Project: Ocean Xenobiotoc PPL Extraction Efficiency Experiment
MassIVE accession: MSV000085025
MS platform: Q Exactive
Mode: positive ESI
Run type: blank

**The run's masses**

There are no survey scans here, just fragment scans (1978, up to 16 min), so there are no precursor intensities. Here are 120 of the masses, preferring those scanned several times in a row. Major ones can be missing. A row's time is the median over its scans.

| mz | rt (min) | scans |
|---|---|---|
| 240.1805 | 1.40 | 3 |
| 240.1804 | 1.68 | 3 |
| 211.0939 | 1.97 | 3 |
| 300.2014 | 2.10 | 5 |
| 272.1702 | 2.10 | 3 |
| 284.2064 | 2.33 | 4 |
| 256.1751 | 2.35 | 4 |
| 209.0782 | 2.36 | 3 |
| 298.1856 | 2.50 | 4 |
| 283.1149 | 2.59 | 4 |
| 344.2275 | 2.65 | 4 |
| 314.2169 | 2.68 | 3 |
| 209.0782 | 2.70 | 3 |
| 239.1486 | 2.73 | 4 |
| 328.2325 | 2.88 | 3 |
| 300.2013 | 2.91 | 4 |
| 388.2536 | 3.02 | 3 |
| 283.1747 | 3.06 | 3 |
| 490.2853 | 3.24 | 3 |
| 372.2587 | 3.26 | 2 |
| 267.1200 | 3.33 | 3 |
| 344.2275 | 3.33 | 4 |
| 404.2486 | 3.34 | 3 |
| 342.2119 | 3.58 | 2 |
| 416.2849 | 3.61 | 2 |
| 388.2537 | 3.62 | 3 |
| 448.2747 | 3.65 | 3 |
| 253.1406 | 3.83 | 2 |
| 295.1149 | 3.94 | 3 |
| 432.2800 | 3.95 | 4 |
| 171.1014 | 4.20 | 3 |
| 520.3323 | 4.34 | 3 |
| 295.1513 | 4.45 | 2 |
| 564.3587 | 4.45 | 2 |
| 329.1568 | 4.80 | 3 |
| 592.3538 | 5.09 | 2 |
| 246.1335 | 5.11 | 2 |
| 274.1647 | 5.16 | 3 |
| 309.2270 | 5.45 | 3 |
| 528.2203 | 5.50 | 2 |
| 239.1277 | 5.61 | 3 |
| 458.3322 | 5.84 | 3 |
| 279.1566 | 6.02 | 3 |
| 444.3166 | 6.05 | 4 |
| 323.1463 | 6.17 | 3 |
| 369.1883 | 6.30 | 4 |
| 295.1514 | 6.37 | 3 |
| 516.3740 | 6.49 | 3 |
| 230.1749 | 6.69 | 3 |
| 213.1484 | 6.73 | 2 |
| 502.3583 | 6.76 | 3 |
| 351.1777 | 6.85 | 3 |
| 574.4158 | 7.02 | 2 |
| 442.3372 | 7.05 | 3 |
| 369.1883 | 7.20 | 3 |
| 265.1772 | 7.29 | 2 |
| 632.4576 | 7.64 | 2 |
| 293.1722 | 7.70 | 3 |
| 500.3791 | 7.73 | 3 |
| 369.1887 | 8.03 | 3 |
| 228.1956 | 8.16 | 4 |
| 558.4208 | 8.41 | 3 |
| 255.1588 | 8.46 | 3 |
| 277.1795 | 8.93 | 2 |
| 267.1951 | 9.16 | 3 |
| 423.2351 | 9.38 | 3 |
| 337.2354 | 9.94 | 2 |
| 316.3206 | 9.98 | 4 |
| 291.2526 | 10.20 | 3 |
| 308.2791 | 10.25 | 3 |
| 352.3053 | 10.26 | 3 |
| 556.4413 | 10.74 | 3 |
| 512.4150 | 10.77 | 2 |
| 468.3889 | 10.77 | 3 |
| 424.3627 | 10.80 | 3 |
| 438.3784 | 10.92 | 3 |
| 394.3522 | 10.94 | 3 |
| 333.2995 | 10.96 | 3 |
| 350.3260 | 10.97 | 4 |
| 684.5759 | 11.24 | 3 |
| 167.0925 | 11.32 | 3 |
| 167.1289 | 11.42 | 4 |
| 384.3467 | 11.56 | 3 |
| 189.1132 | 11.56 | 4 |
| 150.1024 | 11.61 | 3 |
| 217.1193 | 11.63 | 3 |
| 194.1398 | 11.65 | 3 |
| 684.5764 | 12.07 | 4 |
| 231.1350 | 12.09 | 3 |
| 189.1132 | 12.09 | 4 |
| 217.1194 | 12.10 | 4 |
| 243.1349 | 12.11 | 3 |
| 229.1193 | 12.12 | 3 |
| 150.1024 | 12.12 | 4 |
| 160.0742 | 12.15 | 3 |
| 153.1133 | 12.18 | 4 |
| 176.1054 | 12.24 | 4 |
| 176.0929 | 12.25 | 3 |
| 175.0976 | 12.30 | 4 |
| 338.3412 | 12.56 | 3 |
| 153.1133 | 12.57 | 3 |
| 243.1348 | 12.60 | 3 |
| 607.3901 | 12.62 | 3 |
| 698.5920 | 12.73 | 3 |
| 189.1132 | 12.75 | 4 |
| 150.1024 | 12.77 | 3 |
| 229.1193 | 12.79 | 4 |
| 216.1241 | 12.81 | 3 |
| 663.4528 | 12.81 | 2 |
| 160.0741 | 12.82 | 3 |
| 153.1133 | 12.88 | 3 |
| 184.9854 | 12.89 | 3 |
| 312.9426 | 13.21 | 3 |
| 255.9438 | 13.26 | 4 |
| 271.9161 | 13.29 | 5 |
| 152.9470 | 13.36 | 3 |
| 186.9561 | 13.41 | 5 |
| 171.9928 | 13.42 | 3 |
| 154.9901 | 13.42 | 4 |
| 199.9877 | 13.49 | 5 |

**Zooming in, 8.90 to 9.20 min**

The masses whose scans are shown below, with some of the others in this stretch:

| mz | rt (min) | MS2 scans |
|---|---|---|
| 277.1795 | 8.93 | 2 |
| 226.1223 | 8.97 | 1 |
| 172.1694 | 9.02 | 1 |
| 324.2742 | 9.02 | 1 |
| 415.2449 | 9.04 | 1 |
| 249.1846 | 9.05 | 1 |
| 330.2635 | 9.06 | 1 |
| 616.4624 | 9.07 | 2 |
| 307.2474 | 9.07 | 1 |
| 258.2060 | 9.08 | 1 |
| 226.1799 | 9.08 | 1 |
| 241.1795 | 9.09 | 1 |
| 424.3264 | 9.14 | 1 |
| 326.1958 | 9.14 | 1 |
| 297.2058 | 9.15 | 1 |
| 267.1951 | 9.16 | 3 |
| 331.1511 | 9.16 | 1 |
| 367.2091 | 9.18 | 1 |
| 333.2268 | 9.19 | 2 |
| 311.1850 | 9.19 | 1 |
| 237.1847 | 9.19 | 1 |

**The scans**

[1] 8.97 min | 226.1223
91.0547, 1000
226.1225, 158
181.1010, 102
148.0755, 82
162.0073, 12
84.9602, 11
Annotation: The ion is C15H16NO+.
Peak assignments: 91.0547 C7H7+; 148.0755 C9H10NO+; 181.1010 C14H13+; 226.1225 precursor

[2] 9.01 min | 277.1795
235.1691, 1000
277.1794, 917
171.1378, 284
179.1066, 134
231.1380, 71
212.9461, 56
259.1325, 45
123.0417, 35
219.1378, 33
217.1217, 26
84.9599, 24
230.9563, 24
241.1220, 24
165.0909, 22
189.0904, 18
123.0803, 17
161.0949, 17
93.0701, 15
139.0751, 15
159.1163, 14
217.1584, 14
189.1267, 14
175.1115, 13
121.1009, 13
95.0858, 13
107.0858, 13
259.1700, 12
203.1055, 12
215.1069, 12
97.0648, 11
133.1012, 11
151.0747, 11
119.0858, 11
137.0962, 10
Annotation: The ion is C17H25O3+.
Peak assignments: 171.1378 C10H19O2+; 179.1066 C11H15O2+; 231.1380 C15H19O2+; 235.1691 C15H23O2+; 277.1794 precursor

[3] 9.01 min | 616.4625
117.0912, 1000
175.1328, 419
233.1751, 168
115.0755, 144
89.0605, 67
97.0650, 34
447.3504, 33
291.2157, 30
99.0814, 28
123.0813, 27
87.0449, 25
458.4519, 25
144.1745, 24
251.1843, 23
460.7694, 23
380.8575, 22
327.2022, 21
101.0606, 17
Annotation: [M+NH4]+ of C30H62O11: PPG (10), CC(O)COC(C)COC(C)COC(C)COC(C)COC(C)COC(C)COC(C)COC(C)COC(C)CO, or an isomer much like it. Likely class: Organooxygen compounds.
Peak assignments: 89.0605 C4H9O2+; 115.0755 C6H11O2+; 117.0912 C6H13O2+; 175.1328 C9H19O3+; 233.1751 C12H25O4+
Structure candidates for C30H62O11 [M+NH4]+, most likely first: PPG (10), CC(O)COC(C)COC(C)COC(C)COC(C)COC(C)COC(C)COC(C)COC(C)COC(C)CO, p=47%; CC(O)COC(C)COC(C)COC(C)COC(C)COCC(C)OCC(C)OCC(C)OCC(C)OCC(C)O, p=10%; not listed, p=43%

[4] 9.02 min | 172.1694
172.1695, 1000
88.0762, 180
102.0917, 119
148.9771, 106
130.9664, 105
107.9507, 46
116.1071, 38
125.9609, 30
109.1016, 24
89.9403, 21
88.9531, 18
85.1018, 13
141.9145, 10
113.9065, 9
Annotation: Likely formula C10H21NO ([M+H]+, ion C10H22NO+).
Peak assignments: 85.1018 C6H13+; 88.0762 C4H10NO+; 102.0917 C5H12NO+; 109.1016 C8H13+; 116.1071 C6H14NO+; 172.1695 precursor
Structure candidates for C10H21NO [M+H]+, most likely first: Decanamide, CCCCCCCCCC(N)=O, p=12%; N,N-Dimethyloctanamide, CCCCCCCC(=O)N(C)C, p=7%; not listed, p=81%

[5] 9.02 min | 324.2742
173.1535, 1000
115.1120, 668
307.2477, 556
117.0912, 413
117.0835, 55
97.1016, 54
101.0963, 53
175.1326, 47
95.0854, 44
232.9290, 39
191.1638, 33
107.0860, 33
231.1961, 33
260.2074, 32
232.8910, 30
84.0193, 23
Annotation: Likely formula C16H34O5 ([M+NH4]+, ion C16H38NO5+). Likely class: Organooxygen compounds.
Peak assignments: 95.0854 C7H11+; 97.1016 C7H13+; 101.0963 C6H13O+; 115.1120 C7H15O+; 117.0912 C6H13O2+; 173.1535 C10H21O2+; 175.1326 C9H19O3+; 307.2477 C16H35O5+
Structure candidates for C16H34O5 [M+NH4]+, most likely first: CCCCOCC(C)OCC(C)OCC(C)OCC(C)O, p=45%; 3-[3-[3-(3-butoxypropoxy)propoxy]propoxy]propan-1-ol, CCCCOCCCOCCCOCCCOCCCO, p=16%; 2-[2-[2-(2-butoxypropoxy)propoxy]propoxy]propan-1-ol, CCCCOC(C)COC(C)COC(C)COC(C)CO, p=4%; not listed, p=35%

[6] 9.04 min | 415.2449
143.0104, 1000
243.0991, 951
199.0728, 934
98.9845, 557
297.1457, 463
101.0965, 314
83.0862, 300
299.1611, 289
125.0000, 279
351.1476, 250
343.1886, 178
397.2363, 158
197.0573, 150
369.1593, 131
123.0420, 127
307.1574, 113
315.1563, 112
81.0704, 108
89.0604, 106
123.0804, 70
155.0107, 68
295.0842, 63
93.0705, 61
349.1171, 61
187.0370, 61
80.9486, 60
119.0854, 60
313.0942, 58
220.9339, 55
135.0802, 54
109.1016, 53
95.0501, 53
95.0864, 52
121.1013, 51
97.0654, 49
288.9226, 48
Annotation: [M+H]+ of C18H39O8P; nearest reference CCCCOCCOP(=O)(OCCOCCCC)OCCOCCC(C)O, or a close isomer.
Peak assignments: 81.0704 C6H9+; 83.0862 C6H11+; 89.0604 C4H9O2+; 98.9845 H4O4P+; 101.0965 C6H13O+; 125.0000 C2H6O4P+; 143.0104 C2H8O5P+; 155.0107 C3H8O5P+; 187.0370 C4H12O6P+; 197.0573 C6H14O5P+; 199.0728 C6H16O5P+; 243.0991 C8H20O6P+; 343.1886 C14H32O7P+; 397.2363 C18H38O7P+

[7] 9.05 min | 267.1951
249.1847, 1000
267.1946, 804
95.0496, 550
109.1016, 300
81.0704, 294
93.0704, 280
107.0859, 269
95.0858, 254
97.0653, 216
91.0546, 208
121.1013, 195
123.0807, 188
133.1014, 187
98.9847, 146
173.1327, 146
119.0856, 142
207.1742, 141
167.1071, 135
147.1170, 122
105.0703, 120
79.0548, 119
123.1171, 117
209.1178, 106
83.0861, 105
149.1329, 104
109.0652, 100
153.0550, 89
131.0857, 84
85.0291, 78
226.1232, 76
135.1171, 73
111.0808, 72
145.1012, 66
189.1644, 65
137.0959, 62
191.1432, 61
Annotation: The ion is C16H27O3+.
Peak assignments: 79.0548 C6H7+; 81.0704 C6H9+; 83.0861 C6H11+; 85.0291 C4H5O2+; 91.0546 C7H7+; 93.0704 C7H9+; 95.0496 C6H7O+; 95.0858 C7H11+; 97.0653 C6H9O+; 105.0703 C8H9+; 107.0859 C8H11+; 109.0652 C7H9O+; 109.1016 C8H13+; 111.0808 C7H11O+; 119.0856 C9H11+; 121.1013 C9H13+; 123.1171 C9H15+; 131.0857 C10H11+; 133.1014 C10H13+; 135.1171 C10H15+; 137.0959 C9H13O+; 145.1012 C11H13+; 147.1170 C11H15+; 149.1329 C11H17+; 153.0550 C8H9O3+; 167.1071 C10H15O2+; 173.1327 C13H17+; 189.1644 C14H21+; 191.1432 C13H19O+; 207.1742 C14H23O+; 209.1178 C12H17O3+; 249.1847 C16H25O2+; 267.1946 precursor

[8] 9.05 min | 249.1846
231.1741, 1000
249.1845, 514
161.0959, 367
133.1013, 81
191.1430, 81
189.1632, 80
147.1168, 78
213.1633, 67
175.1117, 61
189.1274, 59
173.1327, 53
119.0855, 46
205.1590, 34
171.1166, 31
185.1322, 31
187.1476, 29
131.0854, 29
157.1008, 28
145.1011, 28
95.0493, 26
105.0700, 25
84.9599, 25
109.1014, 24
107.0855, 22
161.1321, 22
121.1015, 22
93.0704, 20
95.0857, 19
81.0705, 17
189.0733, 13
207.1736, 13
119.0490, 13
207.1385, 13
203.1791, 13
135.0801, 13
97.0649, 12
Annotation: Likely formula C16H24O2 ([M+H]+, ion C16H25O2+).
Peak assignments: 119.0855 C9H11+; 133.1013 C10H13+; 147.1168 C11H15+; 161.0959 C11H13O+; 173.1327 C13H17+; 175.1117 C12H15O+; 189.1274 C13H17O+; 191.1430 C13H19O+; 213.1633 C16H21+; 231.1741 C16H23O+; 249.1845 precursor

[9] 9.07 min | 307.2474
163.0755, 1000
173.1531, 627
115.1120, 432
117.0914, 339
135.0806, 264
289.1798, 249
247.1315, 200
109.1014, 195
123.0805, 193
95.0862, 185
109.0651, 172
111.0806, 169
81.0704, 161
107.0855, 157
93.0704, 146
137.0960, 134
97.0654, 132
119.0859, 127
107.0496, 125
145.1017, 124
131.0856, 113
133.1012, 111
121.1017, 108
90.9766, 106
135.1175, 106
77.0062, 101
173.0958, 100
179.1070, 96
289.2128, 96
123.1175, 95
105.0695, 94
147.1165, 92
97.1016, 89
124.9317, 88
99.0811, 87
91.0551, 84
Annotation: Appears at about the same time as scan 5, and the two masses fit one molecule, C16H34O5, as [M+NH4]+ there and [M+H]+ here. So this ion is probably C16H35O5+.
Peak assignments: 81.0704 C6H9+; 91.0551 C7H7+; 93.0704 C7H9+; 95.0862 C7H11+; 97.0654 C6H9O+; 97.1016 C7H13+; 99.0811 C6H11O+; 105.0695 C8H9+; 107.0496 C7H7O+; 107.0855 C8H11+; 109.0651 C7H9O+; 109.1014 C8H13+; 111.0806 C7H11O+; 115.1120 C7H15O+; 117.0914 C6H13O2+; 119.0859 C9H11+; 121.1017 C9H13+; 123.1175 C9H15+; 131.0856 C10H11+; 133.1012 C10H13+; 135.0806 C9H11O+; 135.1175 C10H15+; 137.0960 C9H13O+; 145.1017 C11H13+; 147.1165 C11H15+; 173.1531 C10H21O2+
Structure candidates for C16H34O5 [M+H]+, most likely first: CCCCOCC(C)OCC(C)OCC(C)OCC(C)O, p=11%; 2-[2-[2-(2-butoxypropoxy)propoxy]propoxy]propan-1-ol, CCCCOC(C)COC(C)COC(C)COC(C)CO, p=5%; not listed, p=84%

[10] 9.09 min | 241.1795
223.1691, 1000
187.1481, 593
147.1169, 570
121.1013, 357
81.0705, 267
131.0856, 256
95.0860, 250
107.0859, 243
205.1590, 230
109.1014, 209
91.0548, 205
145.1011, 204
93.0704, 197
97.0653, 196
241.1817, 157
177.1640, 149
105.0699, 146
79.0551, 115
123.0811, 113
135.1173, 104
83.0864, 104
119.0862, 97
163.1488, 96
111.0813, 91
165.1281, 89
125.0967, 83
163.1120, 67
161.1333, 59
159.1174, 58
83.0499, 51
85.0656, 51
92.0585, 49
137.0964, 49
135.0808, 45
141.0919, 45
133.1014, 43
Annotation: Tentatively the lipid FA 14:2;O (C14H24O3, [M+H]+).
Peak assignments: 79.0551 C6H7+; 81.0705 C6H9+; 83.0499 C5H7O+; 83.0864 C6H11+; 85.0656 C5H9O+; 91.0548 C7H7+; 93.0704 C7H9+; 95.0860 C7H11+; 97.0653 C6H9O+; 105.0699 C8H9+; 107.0859 C8H11+; 109.1014 C8H13+; 111.0813 C7H11O+; 119.0862 C9H11+; 121.1013 C9H13+; 125.0967 C8H13O+; 131.0856 C10H11+; 135.1173 C10H15+; 137.0964 C9H13O+; 141.0919 C8H13O2+; 145.1011 C11H13+; 147.1169 C11H15+; 159.1174 C12H15+; 161.1333 C12H17+; 163.1120 C11H15O+; 163.1488 C12H19+; 165.1281 C11H17O+; 177.1640 C13H21+; 187.1481 C14H19+; 205.1590 C14H21O+; 223.1691 C14H23O2+; 241.1817 precursor

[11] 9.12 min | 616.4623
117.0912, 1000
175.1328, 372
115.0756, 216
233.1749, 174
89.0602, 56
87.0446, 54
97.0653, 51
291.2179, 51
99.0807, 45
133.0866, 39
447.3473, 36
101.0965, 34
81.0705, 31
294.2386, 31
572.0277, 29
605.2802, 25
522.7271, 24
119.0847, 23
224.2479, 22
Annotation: [M+NH4]+ of C30H62O11: PPG (10), CC(O)COC(C)COC(C)COC(C)COC(C)COC(C)COC(C)COC(C)COC(C)COC(C)CO, or an isomer much like it. Likely class: Organooxygen compounds.
Peak assignments: 87.0446 C4H7O2+; 89.0602 C4H9O2+; 97.0653 C6H9O+; 99.0807 C6H11O+; 115.0756 C6H11O2+; 117.0912 C6H13O2+; 175.1328 C9H19O3+; 233.1749 C12H25O4+; 291.2179 C15H31O5+
Structure candidates for C30H62O11 [M+NH4]+, most likely first: PPG (10), CC(O)COC(C)COC(C)COC(C)COC(C)COC(C)COC(C)COC(C)COC(C)COC(C)CO, p=47%; CC(O)COC(C)COC(C)COC(C)COC(C)COCC(C)OCC(C)OCC(C)OCC(C)OCC(C)O, p=10%; not listed, p=43%

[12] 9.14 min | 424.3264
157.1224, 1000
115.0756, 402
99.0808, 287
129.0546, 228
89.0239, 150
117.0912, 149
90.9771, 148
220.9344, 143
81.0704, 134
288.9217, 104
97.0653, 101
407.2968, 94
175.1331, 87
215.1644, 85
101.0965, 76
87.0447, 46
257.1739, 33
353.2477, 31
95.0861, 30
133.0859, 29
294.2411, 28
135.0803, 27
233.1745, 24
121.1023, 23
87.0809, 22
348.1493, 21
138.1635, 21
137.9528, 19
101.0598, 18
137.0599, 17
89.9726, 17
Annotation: [M+NH4]+ of C21H42O7; best candidate, uncertain: C=CCOCC(C)OCC(C)OCC(C)OCC(C)OCC(C)OCC(C)O. Likely class: Organooxygen compounds.
Peak assignments: 81.0704 C6H9+; 87.0447 C4H7O2+; 89.0239 C3H5O3+; 97.0653 C6H9O+; 99.0808 C6H11O+; 101.0965 C6H13O+; 115.0756 C6H11O2+; 117.0912 C6H13O2+; 129.0546 C6H9O3+; 157.1224 C9H17O2+; 175.1331 C9H19O3+; 215.1644 C12H23O3+
Structure candidates for C21H42O7 [M+NH4]+, most likely first: C=CCOCC(C)OCC(C)OCC(C)OCC(C)OCC(C)OCC(C)O, p=60%; not listed, p=40%

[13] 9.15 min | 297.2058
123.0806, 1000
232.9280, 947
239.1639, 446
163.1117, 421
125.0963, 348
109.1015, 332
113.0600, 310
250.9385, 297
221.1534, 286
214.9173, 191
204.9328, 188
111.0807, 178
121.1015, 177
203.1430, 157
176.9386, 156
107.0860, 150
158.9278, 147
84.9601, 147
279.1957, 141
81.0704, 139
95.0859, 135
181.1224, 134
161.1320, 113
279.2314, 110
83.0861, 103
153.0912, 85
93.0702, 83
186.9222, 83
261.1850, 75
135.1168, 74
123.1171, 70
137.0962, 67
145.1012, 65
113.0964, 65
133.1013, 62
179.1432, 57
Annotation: Tentative composition C17H29O4+.
Peak assignments: 81.0704 C6H9+; 83.0861 C6H11+; 93.0702 C7H9+; 95.0859 C7H11+; 107.0860 C8H11+; 109.1015 C8H13+; 111.0807 C7H11O+; 113.0600 C6H9O2+; 113.0964 C7H13O+; 121.1015 C9H13+; 123.1171 C9H15+; 125.0963 C8H13O+; 133.1013 C10H13+; 135.1168 C10H15+; 137.0962 C9H13O+; 145.1012 C11H13+; 153.0912 C9H13O2+; 161.1320 C12H17+; 163.1117 C11H15O+; 179.1432 C12H19O+; 181.1224 C11H17O2+; 203.1430 C14H19O+; 221.1534 C14H21O2+; 239.1639 C14H23O3+; 261.1850 C17H25O2+; 279.1957 C17H27O3+

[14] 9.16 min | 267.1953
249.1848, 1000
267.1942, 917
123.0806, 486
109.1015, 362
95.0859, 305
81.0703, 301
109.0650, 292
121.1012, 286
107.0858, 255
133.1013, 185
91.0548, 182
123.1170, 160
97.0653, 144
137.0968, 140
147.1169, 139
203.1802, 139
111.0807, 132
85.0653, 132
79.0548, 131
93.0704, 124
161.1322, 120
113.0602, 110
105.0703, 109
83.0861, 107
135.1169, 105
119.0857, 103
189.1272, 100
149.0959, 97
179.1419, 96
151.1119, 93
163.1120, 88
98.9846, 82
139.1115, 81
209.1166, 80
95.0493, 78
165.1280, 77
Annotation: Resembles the [M+H]+ spectrum of 1-methyl-4-(6-methylhept-5-en-2-yl)-2,3-dioxabicyclo[2.2.2]oct-5-ene (CC(C)=CCCC(C)C12C=CC(C)(CC1)OO2, m/z 237.1849); the precursor differs by +CH2O. That gives C16H26O3 ([M+H]+). Treat the relationship as a lead only.
Peak assignments: 79.0548 C6H7+; 81.0703 C6H9+; 83.0861 C6H11+; 85.0653 C5H9O+; 91.0548 C7H7+; 93.0704 C7H9+; 95.0493 C6H7O+; 95.0859 C7H11+; 97.0653 C6H9O+; 105.0703 C8H9+; 107.0858 C8H11+; 109.0650 C7H9O+; 109.1015 C8H13+; 111.0807 C7H11O+; 113.0602 C6H9O2+; 119.0857 C9H11+; 121.1012 C9H13+; 123.1170 C9H15+; 133.1013 C10H13+; 135.1169 C10H15+; 137.0968 C9H13O+; 139.1115 C9H15O+; 147.1169 C11H15+; 149.0959 C10H13O+; 151.1119 C10H15O+; 161.1322 C12H17+; 163.1120 C11H15O+; 165.1280 C11H17O+; 189.1272 C13H17O+; 203.1802 C15H23+; 249.1848 C16H25O2+; 267.1942 precursor

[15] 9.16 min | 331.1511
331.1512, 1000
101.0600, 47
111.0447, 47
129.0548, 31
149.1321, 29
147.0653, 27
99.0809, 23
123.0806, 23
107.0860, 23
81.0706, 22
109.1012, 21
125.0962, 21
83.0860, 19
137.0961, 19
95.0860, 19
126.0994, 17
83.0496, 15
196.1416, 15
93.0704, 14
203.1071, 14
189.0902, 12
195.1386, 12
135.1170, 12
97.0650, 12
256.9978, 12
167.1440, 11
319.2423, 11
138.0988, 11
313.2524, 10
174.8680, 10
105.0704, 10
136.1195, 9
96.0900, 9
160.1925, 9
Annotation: Tentative composition C17H24NaO5+.
Peak assignments: 81.0706 C6H9+; 83.0496 C5H7O+; 83.0860 C6H11+; 93.0704 C7H9+; 95.0860 C7H11+; 97.0650 C6H9O+; 99.0809 C6H11O+; 101.0600 C5H9O2+; 105.0704 C8H9+; 107.0860 C8H11+; 109.1012 C8H13+; 111.0447 C6H7O2+; 125.0962 C8H13O+; 129.0548 C6H9O3+; 135.1170 C10H15+; 137.0961 C9H13O+; 147.0653 C6H11O4+; 149.1321 C11H17+; 167.1440 C11H19O+; 195.1386 C12H19O2+; 203.1071 C13H15O2+; 331.1512 precursor

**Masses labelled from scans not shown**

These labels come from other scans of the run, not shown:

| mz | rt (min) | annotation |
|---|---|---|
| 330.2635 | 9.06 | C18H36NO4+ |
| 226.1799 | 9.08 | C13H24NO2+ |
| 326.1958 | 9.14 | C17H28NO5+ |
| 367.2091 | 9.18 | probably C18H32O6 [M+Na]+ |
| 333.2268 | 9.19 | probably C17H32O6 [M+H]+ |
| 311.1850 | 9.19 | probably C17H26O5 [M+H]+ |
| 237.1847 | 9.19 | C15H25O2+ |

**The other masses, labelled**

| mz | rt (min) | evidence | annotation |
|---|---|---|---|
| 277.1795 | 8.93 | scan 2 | C17H25O3+ |
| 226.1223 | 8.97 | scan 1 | C15H16NO+ |
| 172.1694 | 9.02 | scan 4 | probably C10H21NO [M+H]+ |
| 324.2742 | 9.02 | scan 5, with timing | probably [M+NH4]+ of the molecule that gives 307.2474 (C16H34O5) |
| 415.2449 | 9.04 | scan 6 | tentatively CCCCOCCOP(=O)(OCCOCCCC)OCCOCCC(C)O or an isomer, C18H39O8P [M+H]+, usually a lab contaminant |
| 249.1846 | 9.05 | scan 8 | probably C16H24O2 [M+H]+ |
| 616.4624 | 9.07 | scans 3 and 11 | PPG (10) or an isomer, C30H62O11 [M+NH4]+, usually a lab contaminant |
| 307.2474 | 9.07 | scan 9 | probably C16H34O5 [M+H]+ |
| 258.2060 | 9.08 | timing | probably [M+NH4]+ of the molecule that gives 241.1795 (tentatively FA 14:2;O) |
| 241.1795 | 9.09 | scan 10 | tentatively FA 14:2;O, C14H24O3 [M+H]+ |
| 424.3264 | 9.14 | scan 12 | tentatively C=CCOCC(C)OCC(C)OCC(C)OCC(C)OCC(C)OCC(C)O, C21H42O7 [M+NH4]+, usually a lab contaminant |
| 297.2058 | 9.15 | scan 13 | tentatively C17H29O4+ |
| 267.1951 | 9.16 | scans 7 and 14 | probably C16H26O3 [M+H]+ |
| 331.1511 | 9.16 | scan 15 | tentatively C17H24NaO5+ |

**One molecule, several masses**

- At 9.07 min, 2 masses probably come from one molecule, C16H34O5: 307.2474 [M+H]+ and 324.2742 [M+NH4]+.
- At 9.09 min, 2 masses probably come from one molecule, tentatively FA 14:2;O (C14H24O3): 241.1795 [M+H]+ and 258.2060 [M+NH4]+.